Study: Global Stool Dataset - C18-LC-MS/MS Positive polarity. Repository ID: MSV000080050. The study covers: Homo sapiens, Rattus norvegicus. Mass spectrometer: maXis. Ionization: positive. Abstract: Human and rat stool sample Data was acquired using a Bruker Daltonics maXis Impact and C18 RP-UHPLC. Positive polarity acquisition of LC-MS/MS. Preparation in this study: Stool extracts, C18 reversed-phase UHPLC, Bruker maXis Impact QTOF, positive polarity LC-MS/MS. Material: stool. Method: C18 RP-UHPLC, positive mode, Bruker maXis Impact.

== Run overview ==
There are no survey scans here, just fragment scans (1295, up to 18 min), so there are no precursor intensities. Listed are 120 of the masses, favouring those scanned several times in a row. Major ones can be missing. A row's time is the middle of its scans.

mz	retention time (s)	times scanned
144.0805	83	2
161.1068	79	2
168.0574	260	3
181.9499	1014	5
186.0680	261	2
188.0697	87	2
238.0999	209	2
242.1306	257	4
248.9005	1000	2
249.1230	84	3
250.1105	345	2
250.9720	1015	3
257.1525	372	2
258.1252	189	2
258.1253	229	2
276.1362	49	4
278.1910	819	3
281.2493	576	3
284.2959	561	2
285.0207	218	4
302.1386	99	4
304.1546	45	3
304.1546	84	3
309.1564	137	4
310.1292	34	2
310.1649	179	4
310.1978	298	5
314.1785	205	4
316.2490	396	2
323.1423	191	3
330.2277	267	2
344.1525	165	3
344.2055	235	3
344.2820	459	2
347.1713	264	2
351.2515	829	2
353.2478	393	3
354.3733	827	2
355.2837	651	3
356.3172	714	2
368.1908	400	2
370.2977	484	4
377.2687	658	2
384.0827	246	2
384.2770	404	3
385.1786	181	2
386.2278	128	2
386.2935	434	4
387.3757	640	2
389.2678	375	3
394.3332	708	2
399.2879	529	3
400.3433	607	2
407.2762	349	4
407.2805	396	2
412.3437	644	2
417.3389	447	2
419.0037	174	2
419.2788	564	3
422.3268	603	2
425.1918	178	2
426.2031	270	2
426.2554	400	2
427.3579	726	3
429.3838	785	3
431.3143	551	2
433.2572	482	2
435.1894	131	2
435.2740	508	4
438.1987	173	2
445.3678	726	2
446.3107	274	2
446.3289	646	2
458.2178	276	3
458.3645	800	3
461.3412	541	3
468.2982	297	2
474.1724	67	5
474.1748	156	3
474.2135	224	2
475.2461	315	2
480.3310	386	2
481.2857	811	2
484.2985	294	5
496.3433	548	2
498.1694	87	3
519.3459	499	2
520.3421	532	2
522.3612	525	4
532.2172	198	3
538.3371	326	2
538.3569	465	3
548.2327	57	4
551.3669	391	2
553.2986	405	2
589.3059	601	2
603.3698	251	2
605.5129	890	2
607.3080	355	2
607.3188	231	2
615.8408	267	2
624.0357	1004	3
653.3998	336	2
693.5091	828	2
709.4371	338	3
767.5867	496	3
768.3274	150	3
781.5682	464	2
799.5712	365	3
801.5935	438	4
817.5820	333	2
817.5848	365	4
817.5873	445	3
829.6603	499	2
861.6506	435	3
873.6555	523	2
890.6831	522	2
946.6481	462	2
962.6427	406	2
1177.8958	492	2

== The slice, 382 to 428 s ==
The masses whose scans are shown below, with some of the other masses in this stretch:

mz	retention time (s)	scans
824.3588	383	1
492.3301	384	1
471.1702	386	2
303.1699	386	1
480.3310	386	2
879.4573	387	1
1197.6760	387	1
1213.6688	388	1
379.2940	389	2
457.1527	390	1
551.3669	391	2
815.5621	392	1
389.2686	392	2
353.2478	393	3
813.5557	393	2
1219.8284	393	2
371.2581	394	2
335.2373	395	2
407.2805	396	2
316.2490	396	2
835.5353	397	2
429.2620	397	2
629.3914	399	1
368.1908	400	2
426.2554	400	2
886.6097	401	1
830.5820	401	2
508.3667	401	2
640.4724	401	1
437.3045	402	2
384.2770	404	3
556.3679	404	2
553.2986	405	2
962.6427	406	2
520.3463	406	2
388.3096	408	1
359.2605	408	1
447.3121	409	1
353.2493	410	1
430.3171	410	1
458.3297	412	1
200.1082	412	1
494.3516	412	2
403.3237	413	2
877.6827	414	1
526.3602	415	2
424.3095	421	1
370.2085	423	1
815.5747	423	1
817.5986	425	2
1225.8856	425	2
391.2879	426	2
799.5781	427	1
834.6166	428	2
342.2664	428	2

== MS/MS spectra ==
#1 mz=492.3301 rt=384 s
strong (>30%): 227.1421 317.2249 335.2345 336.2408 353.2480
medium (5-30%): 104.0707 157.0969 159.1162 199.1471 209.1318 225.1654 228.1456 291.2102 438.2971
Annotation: Tentative composition C28H46NO6+. Confidence 0.60. Class: Steroids and steroid derivatives.
Peak assignments: 104.0707: C4H10NO2+ | 159.1162: C12H15+ | 199.1471: C15H19+ | 209.1318: C16H17+ | 225.1654: C17H21+ | 227.1421: C16H19O+
Ranked candidates for C28H45NO6 [M+H]+: CC(CCC(=O)NCCCC(=O)O)C1CCC2C3C(O)CC4CC(=O)CCC4(C)C3CC(O)C12C (in silico), p=0.09 | CCC(NC(=O)CCC(C)C1CCC2C3C(O)CC4CC(=O)CCC4(C)C3CC(O)C12C)C(=O)O (in silico), p=0.03 | not listed, p=0.88

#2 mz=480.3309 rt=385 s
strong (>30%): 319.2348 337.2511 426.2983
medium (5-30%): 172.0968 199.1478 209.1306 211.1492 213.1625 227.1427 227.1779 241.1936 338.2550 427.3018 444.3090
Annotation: Likely formula C27H45NO6 ([M+H]+, ion C27H46NO6+). Confidence 0.93. Class: Steroids and steroid derivatives.
Peak assignments: 172.0968: C8H14NO3+ | 199.1478: C15H19+ | 209.1306: C16H17+ | 211.1492: C16H19+ | 213.1625: C16H21+ | 227.1427: C16H19O+ | 227.1779: C17H23+ | 241.1936: C18H25+ | 337.2511: C24H33O+ | 426.2983: C27H40NO3+ | 444.3090: C27H42NO4+
Ranked candidates for C27H45NO6 [M+H]+: CC(NC(=O)CCC(C)C1C(O)CC2C3C(O)CC4CC(O)CCC4(C)C3CCC21C)C(=O)O (in silico), p=0.04 | Cholylsarcosine, CC(CCC(=O)N(C)CC(=O)O)C1CCC2C3C(O)CC4CC(O)CCC4(C)C3CC(O)C12C, p=0.04 | CC(CCC(=O)NCCC(=O)O)C1CCC2C3C(O)CC4CC(O)CCC4(C)C3CC(O)C12C, p=0.03 | not listed, p=0.89

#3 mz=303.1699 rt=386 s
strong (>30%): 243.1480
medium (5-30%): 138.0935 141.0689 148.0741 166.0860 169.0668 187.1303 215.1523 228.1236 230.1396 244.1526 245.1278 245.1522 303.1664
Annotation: Likely formula C17H22N2O3 ([M+H]+, ion C17H23N2O3+). A better scan would help confirm this. Confidence 0.81.
Peak assignments: 141.0689: C11H9+ | 148.0741: C9H10NO+ | 166.0860: C9H12NO2+ | 215.1523: C14H19N2+ | 243.1480: C15H19N2O+ | 245.1278: C14H17N2O2+
Ranked candidates for C17H22N2O3 [M+H]+: CCC1=C(C)C(=O)NC1=Cc1[nH]c(C)c(CCC(=O)O)c1C, p=0.16 | CCC1=C(CC)C(=Cc2[nH]cc(CCC(=O)O)c2C)NC1=O, p=0.03 | CCC1=C(C)C(=O)NC1=Cc1cc(C)c(CCCC(=O)O)[nH]1, p=0.03 | not listed, p=0.78

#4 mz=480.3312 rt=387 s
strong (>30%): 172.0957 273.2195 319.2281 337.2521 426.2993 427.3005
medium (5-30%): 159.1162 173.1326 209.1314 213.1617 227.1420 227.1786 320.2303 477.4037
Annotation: Likely formula C27H45NO6 ([M+H]+, ion C27H46NO6+). Confidence 0.93. Class: Steroids and steroid derivatives.
Peak assignments: 159.1162: C12H15+ | 172.0957: C8H14NO3+ | 173.1326: C13H17+ | 209.1314: C16H17+ | 213.1617: C16H21+ | 227.1420: C16H19O+ | 227.1786: C17H23+ | 273.2195: C19H29O+ | 319.2281: C20H31O3+ | 337.2521: C24H33O+ | 426.2993: C27H40NO3+
Ranked candidates for C27H45NO6 [M+H]+: CC(NC(=O)CCC(C)C1C(O)CC2C3C(O)CC4CC(O)CCC4(C)C3CCC21C)C(=O)O (in silico), p=0.04 | Cholylsarcosine, CC(CCC(=O)N(C)CC(=O)O)C1CCC2C3C(O)CC4CC(O)CCC4(C)C3CC(O)C12C, p=0.04 | CC(CCC(=O)NCCC(=O)O)C1CCC2C3C(O)CC4CC(O)CCC4(C)C3CC(O)C12C, p=0.03 | not listed, p=0.89

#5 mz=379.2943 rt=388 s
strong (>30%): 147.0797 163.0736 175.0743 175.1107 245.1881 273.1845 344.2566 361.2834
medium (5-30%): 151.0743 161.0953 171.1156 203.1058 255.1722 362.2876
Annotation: Likely formula C22H38N2O3 ([M+H]+, ion C22H39N2O3+). Confidence 0.86.
Peak assignments: 147.0797: C10H11O+ | 151.0743: C9H11O2+ | 161.0953: C11H13O+ | 163.0736: C10H11O2+ | 171.1156: C13H15+ | 175.0743: C11H11O2+ | 175.1107: C12H15O+ | 203.1058: C13H15O2+ | 255.1722: C13H23N2O3+ | 344.2566: C22H34NO2+ | 361.2834: C22H37N2O2+

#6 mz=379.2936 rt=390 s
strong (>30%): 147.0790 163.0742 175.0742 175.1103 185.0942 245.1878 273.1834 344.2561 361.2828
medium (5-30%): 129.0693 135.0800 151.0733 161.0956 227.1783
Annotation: Tentative composition C22H39N2O3+. A better scan would help confirm this. Confidence 0.65.
Peak assignments: 129.0693: C10H9+ | 135.0800: C9H11O+ | 147.0790: C10H11O+ | 161.0956: C11H13O+ | 163.0742: C10H11O2+ | 175.0742: C11H11O2+ | 175.1103: C12H15O+ | 344.2561: C22H34NO2+ | 361.2828: C22H37N2O2+

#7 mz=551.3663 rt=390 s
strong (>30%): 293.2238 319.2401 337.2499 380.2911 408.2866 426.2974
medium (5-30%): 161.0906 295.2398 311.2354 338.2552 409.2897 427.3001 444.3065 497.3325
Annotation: Likely formula C30H50N2O7 ([M+H]+, ion C30H51N2O7+). Confidence 0.98. Class: Steroids and steroid derivatives.
Peak assignments: 161.0906: C6H13N2O3+ | 319.2401: C19H31N2O2+ | 337.2499: C19H33N2O3+ | 497.3325: C30H45N2O4+
Ranked candidates for C30H50N2O7 [M+H]+: CC(NC(=O)C(C)NC(=O)CCC(C)C1CCC2C3C(O)CC4CC(O)CCC4(C)C3CC(O)C12C)C(=O)O (in silico), p=0.21 | CC(CCC(=O)NCCC(=O)NCCC(=O)O)C1CCC2C3C(O)CC4CC(O)CCC4(C)C3CC(O)C12C, p=0.05 | not listed, p=0.74

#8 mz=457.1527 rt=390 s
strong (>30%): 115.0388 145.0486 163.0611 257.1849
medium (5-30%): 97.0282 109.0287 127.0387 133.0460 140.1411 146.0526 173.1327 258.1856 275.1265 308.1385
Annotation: Tentative composition C17H29O14+. Confidence 0.56.
Peak assignments: 97.0282: C5H5O2+ | 109.0287: C6H5O2+ | 115.0388: C5H7O3+ | 127.0387: C6H7O3+ | 145.0486: C6H9O4+ | 163.0611: C6H11O5+ | 173.1327: C13H17+ | 275.1265: C16H19O4+

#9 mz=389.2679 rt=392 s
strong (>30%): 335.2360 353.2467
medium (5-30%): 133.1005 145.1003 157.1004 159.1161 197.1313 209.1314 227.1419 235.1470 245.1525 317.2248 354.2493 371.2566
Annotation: Likely 7-Ketodeoxycholic acid, CC(CCC(=O)O)C1CCC2C3C(=O)CC4CC(O)CCC4(C)C3CC(O)C12C (C24H38O5, [M+H-H2O]+). Confidence 0.74. Class: Steroids and steroid derivatives.
Peak assignments: 133.1005: C10H13+ | 145.1003: C11H13+ | 157.1004: C12H13+ | 159.1161: C12H15+ | 197.1313: C15H17+ | 209.1314: C16H17+ | 227.1419: C16H19O+ | 245.1525: C16H21O2+ | 317.2248: C24H29+ | 335.2360: C24H31O+ | 353.2467: C24H33O2+ | 371.2566: C24H35O3+
Ranked candidates: 7-Ketodeoxycholic acid, CC(CCC(=O)O)C1CCC2C3C(=O)CC4CC(O)CCC4(C)C3CC(O)C12C as [M+H-H2O]+, p=0.74 | 9(11),(5beta)-Cholenic acid-3alpha-ol-12-one, CC(CCC(=O)O)C1CCC2C3CCC4CC(O)CCC4(C)C3=CC(=O)C12C as [M+H]+, p=0.04 | not listed, p=0.22

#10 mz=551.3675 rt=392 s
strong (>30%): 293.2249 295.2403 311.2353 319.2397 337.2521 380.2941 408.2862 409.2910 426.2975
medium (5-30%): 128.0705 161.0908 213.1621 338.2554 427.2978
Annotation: Likely formula C30H50N2O7 ([M+H]+, ion C30H51N2O7+). Confidence 0.96. Class: Steroids and steroid derivatives.
Peak assignments: 128.0705: C6H10NO2+ | 161.0908: C6H13N2O3+ | 319.2397: C19H31N2O2+ | 337.2521: C19H33N2O3+
Ranked candidates for C30H50N2O7 [M+H]+: CC(NC(=O)C(C)NC(=O)CCC(C)C1CCC2C3C(O)CC4CC(O)CCC4(C)C3CC(O)C12C)C(=O)O (in silico), p=0.21 | CC(CCC(=O)NCCC(=O)NCCC(=O)O)C1CCC2C3C(O)CC4CC(O)CCC4(C)C3CC(O)C12C, p=0.05 | not listed, p=0.74

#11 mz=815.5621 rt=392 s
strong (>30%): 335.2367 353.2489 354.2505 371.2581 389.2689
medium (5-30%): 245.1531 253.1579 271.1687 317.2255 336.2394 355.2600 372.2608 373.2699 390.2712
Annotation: Tentative composition C48H77O10+. What was isolated is the M+2 isotope of that ion. Confidence 0.58.

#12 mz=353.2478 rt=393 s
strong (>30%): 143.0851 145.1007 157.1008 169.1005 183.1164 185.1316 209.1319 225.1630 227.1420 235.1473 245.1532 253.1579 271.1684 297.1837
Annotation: The ion is C24H33O2+. Confidence 1.00. Class: Steroids and steroid derivatives. Possibly formed in the source.
Peak assignments: 143.0851: C11H11+ | 145.1007: C11H13+ | 157.1008: C12H13+ | 169.1005: C13H13+ | 183.1164: C14H15+ | 185.1316: C14H17+ | 209.1319: C16H17+ | 225.1630: C17H21+ | 227.1420: C16H19O+ | 235.1473: C18H19+ | 245.1532: C16H21O2+ | 253.1579: C18H21O+ | 271.1684: C18H23O2+ | 297.1837: C20H25O2+

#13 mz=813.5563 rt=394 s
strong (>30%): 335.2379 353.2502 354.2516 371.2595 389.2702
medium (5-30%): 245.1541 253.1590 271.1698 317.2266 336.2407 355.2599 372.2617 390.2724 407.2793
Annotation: Elutes with scan 9, and the two masses fit one molecule, C24H38O5, as [M+H-H2O]+ there and [2M+H]+ here. The ion is then C48H77O10+.
Peak assignments: 245.1541: C16H21O2+ | 253.1590: C18H21O+ | 271.1698: C18H23O2+ | 317.2266: C24H29+ | 335.2379: C24H31O+ | 355.2599: C24H35O2+ | 371.2595: C24H35O3+ | 389.2702: C24H37O4+ | 407.2793: C24H39O5+

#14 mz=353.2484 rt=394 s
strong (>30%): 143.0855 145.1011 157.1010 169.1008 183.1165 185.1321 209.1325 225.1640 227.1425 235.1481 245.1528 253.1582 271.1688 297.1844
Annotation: The ion is C24H33O2+. Confidence 1.00. Class: Steroids and steroid derivatives. Possibly formed in the source.
Peak assignments: 143.0855: C11H11+ | 145.1011: C11H13+ | 157.1010: C12H13+ | 169.1008: C13H13+ | 183.1165: C14H15+ | 185.1321: C14H17+ | 209.1325: C16H17+ | 225.1640: C17H21+ | 227.1425: C16H19O+ | 235.1481: C18H19+ | 245.1528: C16H21O2+ | 253.1582: C18H21O+ | 271.1688: C18H23O2+ | 297.1844: C20H25O2+

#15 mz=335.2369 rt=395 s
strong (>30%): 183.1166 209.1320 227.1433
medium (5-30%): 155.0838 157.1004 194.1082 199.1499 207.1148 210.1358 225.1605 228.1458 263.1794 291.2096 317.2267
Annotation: The ion is C24H31O+. Possibly formed in the source. Confidence 0.90.
Peak assignments: 155.0838: C12H11+ | 157.1004: C12H13+ | 183.1166: C14H15+ | 199.1499: C15H19+ | 207.1148: C16H15+ | 209.1320: C16H17+ | 227.1433: C16H19O+ | 263.1794: C20H23+ | 291.2096: C22H27+ | 317.2267: C24H29+

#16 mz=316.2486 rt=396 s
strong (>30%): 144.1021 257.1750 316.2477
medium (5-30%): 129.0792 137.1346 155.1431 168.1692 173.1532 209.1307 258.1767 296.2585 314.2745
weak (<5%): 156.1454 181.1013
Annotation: The ion is C17H34NO4+. Confidence 0.90. Class: Fatty Acyls.
Peak assignments: 144.1021: C7H14NO2+ | 155.1431: C10H19O+ | 173.1532: C10H21O2+ | 257.1750: C14H25O4+ | 316.2477: C17H34NO4+ precursor

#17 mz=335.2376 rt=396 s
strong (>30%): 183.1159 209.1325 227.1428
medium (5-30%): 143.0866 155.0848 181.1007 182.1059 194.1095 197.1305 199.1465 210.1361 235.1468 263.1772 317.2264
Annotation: The ion is C24H31O+. Possibly formed in the source. Confidence 0.90.
Peak assignments: 143.0866: C11H11+ | 155.0848: C12H11+ | 181.1007: C14H13+ | 183.1159: C14H15+ | 197.1305: C15H17+ | 199.1465: C15H19+ | 209.1325: C16H17+ | 227.1428: C16H19O+ | 235.1468: C18H19+ | 263.1772: C20H23+ | 317.2264: C24H29+

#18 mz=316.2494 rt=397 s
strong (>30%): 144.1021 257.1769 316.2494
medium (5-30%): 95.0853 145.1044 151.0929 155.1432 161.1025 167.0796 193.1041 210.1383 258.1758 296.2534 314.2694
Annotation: The ion is C17H34NO4+. Confidence 0.93. Class: Fatty Acyls.
Peak assignments: 95.0853: C7H11+ | 144.1021: C7H14NO2+ | 155.1432: C10H19O+ | 257.1769: C14H25O4+ | 316.2494: C17H34NO4+ precursor

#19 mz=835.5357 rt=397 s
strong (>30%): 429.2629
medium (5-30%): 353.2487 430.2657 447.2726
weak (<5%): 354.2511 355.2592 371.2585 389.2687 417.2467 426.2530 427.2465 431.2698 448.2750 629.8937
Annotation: Appears at about the same time as scan 9, and together they fit one molecule, C24H38O5, as [M+H-H2O]+ there and [2M+Na]+ here. The ion is then C48H76NaO10+.

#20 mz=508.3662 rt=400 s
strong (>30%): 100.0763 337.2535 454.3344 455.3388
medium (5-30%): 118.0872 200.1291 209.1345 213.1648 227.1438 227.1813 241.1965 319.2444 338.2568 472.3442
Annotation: [M+H]+ of C29H49NO6: Val-CA, CC(C)C(NC(=O)CCC(C)C1CCC2C3C(O)CC4CC(O)CCC4(C)C3CC(O)C12C)C(=O)O, or an isomer much like it. Confidence 0.93. Class: Steroids and steroid derivatives.
Peak assignments: 100.0763: C5H10NO+ | 118.0872: C5H12NO2+ | 200.1291: C10H18NO3+ | 209.1345: C16H17+ | 213.1648: C16H21+ | 227.1438: C16H19O+ | 227.1813: C17H23+ | 241.1965: C18H25+ | 319.2444: C17H35O5+ | 454.3344: C29H44NO3+ | 472.3442: C29H46NO4+

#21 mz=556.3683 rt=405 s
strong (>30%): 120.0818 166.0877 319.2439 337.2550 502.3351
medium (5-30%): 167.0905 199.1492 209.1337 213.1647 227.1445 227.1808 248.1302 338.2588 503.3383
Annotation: [M+H]+ of C33H49NO6: Phe-CA, CC(CCC(=O)NC(Cc1ccccc1)C(=O)O)C1CCC2C3C(O)CC4CC(O)CCC4(C)C3CC(O)C12C, or an isomer much like it. Confidence 0.96. Class: Steroids and steroid derivatives.
Peak assignments: 120.0818: C8H10N+ | 166.0877: C9H12NO2+ | 199.1492: C15H19+ | 209.1337: C16H17+ | 213.1647: C16H21+ | 227.1445: C16H19O+ | 227.1808: C17H23+ | 248.1302: C14H18NO3+ | 319.2439: C24H31+ | 502.3351: C33H44NO3+
Ranked candidates for C33H49NO6 [M+H]+: Phe-CA, CC(CCC(=O)NC(Cc1ccccc1)C(=O)O)C1CCC2C3C(O)CC4CC(O)CCC4(C)C3CC(O)C12C, p=0.40 | not listed, p=0.60

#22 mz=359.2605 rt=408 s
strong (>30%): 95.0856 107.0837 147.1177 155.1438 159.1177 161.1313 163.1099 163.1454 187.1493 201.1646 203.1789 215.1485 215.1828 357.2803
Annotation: Tentative composition C23H35O3+. Confidence 0.52.
Peak assignments: 95.0856: C7H11+ | 107.0837: C8H11+ | 147.1177: C11H15+ | 155.1438: C10H19O+ | 159.1177: C12H15+ | 161.1313: C12H17+ | 163.1099: C11H15O+ | 187.1493: C14H19+ | 201.1646: C15H21+ | 203.1789: C15H23+

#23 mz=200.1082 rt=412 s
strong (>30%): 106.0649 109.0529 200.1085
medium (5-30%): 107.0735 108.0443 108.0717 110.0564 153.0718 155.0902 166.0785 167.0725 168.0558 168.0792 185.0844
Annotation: Likely formula C13H13NO ([M+H]+, ion C13H14NO+). Confidence 0.94. Class: Benzene and substituted derivatives.
Peak assignments: 106.0649: C7H8N+ | 108.0443: C6H6NO+ | 168.0792: C12H10N+ | 200.1085: C13H14NO+ precursor

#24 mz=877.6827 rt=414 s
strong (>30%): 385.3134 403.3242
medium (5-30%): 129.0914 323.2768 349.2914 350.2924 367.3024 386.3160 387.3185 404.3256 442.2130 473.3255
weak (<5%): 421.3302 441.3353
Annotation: The ion is C52H93O10+. Confidence 0.92. Class: Steroids and steroid derivatives.
Peak assignments: 129.0914: C7H13O2+ | 323.2768: C24H35+ | 367.3024: C26H39O+ | 385.3134: C26H41O2+ | 403.3242: C26H43O3+ | 421.3302: C26H45O4+ | 441.3353: C29H45O3+
Ranked candidates for C26H46O5 [2M+H]+: CC(O)C(O)CCC(C)C1CCC2C3C(O)CC4CC(O)CCC4(C)C3CC(O)C12C, p=0.21 | CC(CCC(O)CCO)C1CCC2C3C(O)CC4CC(O)CCC4(C)C3CC(O)C12C, p=0.11 | not listed, p=0.68

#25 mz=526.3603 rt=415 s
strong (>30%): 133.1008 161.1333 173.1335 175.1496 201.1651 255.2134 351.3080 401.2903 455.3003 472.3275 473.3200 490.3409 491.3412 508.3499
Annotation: Likely formula C29H51NO5S ([M+H]+, ion C29H52NO5S+). Confidence 0.97. Class: Steroids and steroid derivatives.
Peak assignments: 133.1008: C10H13+ | 161.1333: C12H17+ | 173.1335: C13H17+ | 401.2903: C26H41OS+ | 455.3003: C29H43O2S+ | 472.3275: C29H46NO2S+ | 508.3499: C29H50NO4S+

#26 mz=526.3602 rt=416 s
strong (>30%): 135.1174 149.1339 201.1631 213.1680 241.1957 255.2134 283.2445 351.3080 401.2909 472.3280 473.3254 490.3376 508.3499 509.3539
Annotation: Likely formula C29H51NO5S ([M+H]+, ion C29H52NO5S+). Confidence 0.95. Class: Steroids and steroid derivatives.
Peak assignments: 135.1174: C10H15+ | 149.1339: C11H17+ | 201.1631: C15H21+ | 213.1680: C13H25S+ | 401.2909: C26H41OS+ | 472.3280: C29H46NO2S+ | 473.3254: C26H49O5S+ | 490.3376: C29H48NO3S+ | 508.3499: C29H50NO4S+

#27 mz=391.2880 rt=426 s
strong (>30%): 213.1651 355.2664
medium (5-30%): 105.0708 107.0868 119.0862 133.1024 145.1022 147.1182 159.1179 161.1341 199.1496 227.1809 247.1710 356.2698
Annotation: Likely formula C24H40O5 ([M+H-H2O]+, ion C24H39O4+). Confidence 0.98. Class: Steroids and steroid derivatives.
Peak assignments: 105.0708: C8H9+ | 107.0868: C8H11+ | 119.0862: C9H11+ | 133.1024: C10H13+ | 145.1022: C11H13+ | 147.1182: C11H15+ | 159.1179: C12H15+ | 161.1341: C12H17+ | 199.1496: C15H19+ | 213.1651: C16H21+ | 227.1809: C17H23+ | 247.1710: C16H23O2+ | 355.2664: C24H35O2+
Ranked candidates: 3alpha,12alpha-Dihydroxy-5beta-chol-8-en-24-oic Acid, CC(CCC(=O)O)C1CCC2C3=C(CC(O)C21C)C1(C)CCC(O)CC1CC3 as [M+H]+, p=0.16 | cholic acid, CC(CCC(=O)O)C1CCC2C3C(O)CC4CC(O)CCC4(C)C3CC(O)C12C as [M+H-H2O]+, p=0.10 | avicholic acid, CC(CCC(=O)O)C1C(O)CC2C3C(O)CC4CC(O)CCC4(C)C3CCC21C as [M+H-H2O]+, p=0.03 | not listed, p=0.71

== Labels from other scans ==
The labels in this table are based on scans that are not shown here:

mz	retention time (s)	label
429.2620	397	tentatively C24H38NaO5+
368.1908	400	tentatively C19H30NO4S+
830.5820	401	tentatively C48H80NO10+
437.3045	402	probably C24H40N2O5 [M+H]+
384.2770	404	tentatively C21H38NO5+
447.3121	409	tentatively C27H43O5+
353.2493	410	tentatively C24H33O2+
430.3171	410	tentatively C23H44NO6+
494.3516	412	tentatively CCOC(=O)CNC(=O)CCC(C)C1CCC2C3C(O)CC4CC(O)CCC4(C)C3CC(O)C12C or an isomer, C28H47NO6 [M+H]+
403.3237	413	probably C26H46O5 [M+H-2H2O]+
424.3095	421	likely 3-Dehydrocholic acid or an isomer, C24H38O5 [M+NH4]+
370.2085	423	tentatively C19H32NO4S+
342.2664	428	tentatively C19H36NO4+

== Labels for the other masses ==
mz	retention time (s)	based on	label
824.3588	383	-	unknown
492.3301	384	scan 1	tentatively C28H46NO6+
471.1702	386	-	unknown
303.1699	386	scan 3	probably C17H22N2O3 [M+H]+
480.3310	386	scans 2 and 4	probably C27H45NO6 [M+H]+
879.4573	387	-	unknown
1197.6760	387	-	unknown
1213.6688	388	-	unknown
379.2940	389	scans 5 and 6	probably C22H38N2O3 [M+H]+
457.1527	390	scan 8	tentatively C17H29O14+
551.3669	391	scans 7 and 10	probably C30H50N2O7 [M+H]+
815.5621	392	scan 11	perhaps an isotope peak of C48H77O10+
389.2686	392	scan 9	likely 7-Ketodeoxycholic acid, C24H38O5 [M+H-H2O]+
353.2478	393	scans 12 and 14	C24H33O2+
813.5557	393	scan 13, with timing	probably [2M+H]+ of the molecule that gives 389.2686 (likely 7-Ketodeoxycholic acid)
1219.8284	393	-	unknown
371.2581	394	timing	probably [M+H-2H2O]+ of the molecule that gives 389.2686 (likely 7-Ketodeoxycholic acid)
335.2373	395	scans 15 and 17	C24H31O+
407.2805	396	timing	probably [M+H]+ of the molecule that gives 389.2686 (likely 7-Ketodeoxycholic acid)
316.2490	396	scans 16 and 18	C17H34NO4+
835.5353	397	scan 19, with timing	probably [2M+Na]+ of the molecule that gives 389.2686 (likely 7-Ketodeoxycholic acid)
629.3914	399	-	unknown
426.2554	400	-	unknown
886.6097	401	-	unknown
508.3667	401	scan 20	Val-CA or an isomer, C29H49NO6 [M+H]+
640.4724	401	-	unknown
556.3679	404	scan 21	Phe-CA or an isomer, C33H49NO6 [M+H]+
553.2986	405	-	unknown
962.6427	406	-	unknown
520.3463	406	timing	probably [M+H-2H2O]+ of the molecule that gives 556.3679 (Phe-CA or an isomer)
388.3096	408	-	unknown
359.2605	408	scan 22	tentatively C23H35O3+
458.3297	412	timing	probably [M+H-2H2O]+ of the molecule that gives 494.3516 (C28H47NO6)
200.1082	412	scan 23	probably C13H13NO [M+H]+
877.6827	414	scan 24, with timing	probably [2M+H]+ of the molecule that gives 403.3237 (C26H46O5)
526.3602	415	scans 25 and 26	probably C29H51NO5S [M+H]+
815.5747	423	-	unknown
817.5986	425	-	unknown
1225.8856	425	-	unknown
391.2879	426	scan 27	probably C24H40O5 [M+H-H2O]+
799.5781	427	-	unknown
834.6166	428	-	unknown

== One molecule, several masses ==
- At 392 s, 5 masses probably come from one molecule, likely 7-Ketodeoxycholic acid (C24H38O5): 389.2686 [M+H-H2O]+, 407.2805 [M+H]+, 371.2581 [M+H-2H2O]+, 813.5557 [2M+H]+ and 835.5353 [2M+Na]+.
- At 404 s, 2 masses probably come from one molecule, Phe-CA or an isomer (C33H49NO6): 556.3679 [M+H]+ and 520.3463 [M+H-2H2O]+.
- At 412 s, 2 masses probably come from one molecule, tentatively CCOC(=O)CNC(=O)CCC(C)C1CCC2C3C(O)CC4CC(O)CCC4(C)C3CC(O)C12C or an isomer (C28H47NO6): 494.3516 [M+H]+ and 458.3297 [M+H-2H2O]+.
- At 413 s, 2 masses probably come from one molecule, C26H46O5: 403.3237 [M+H-2H2O]+ and 877.6827 [2M+H]+.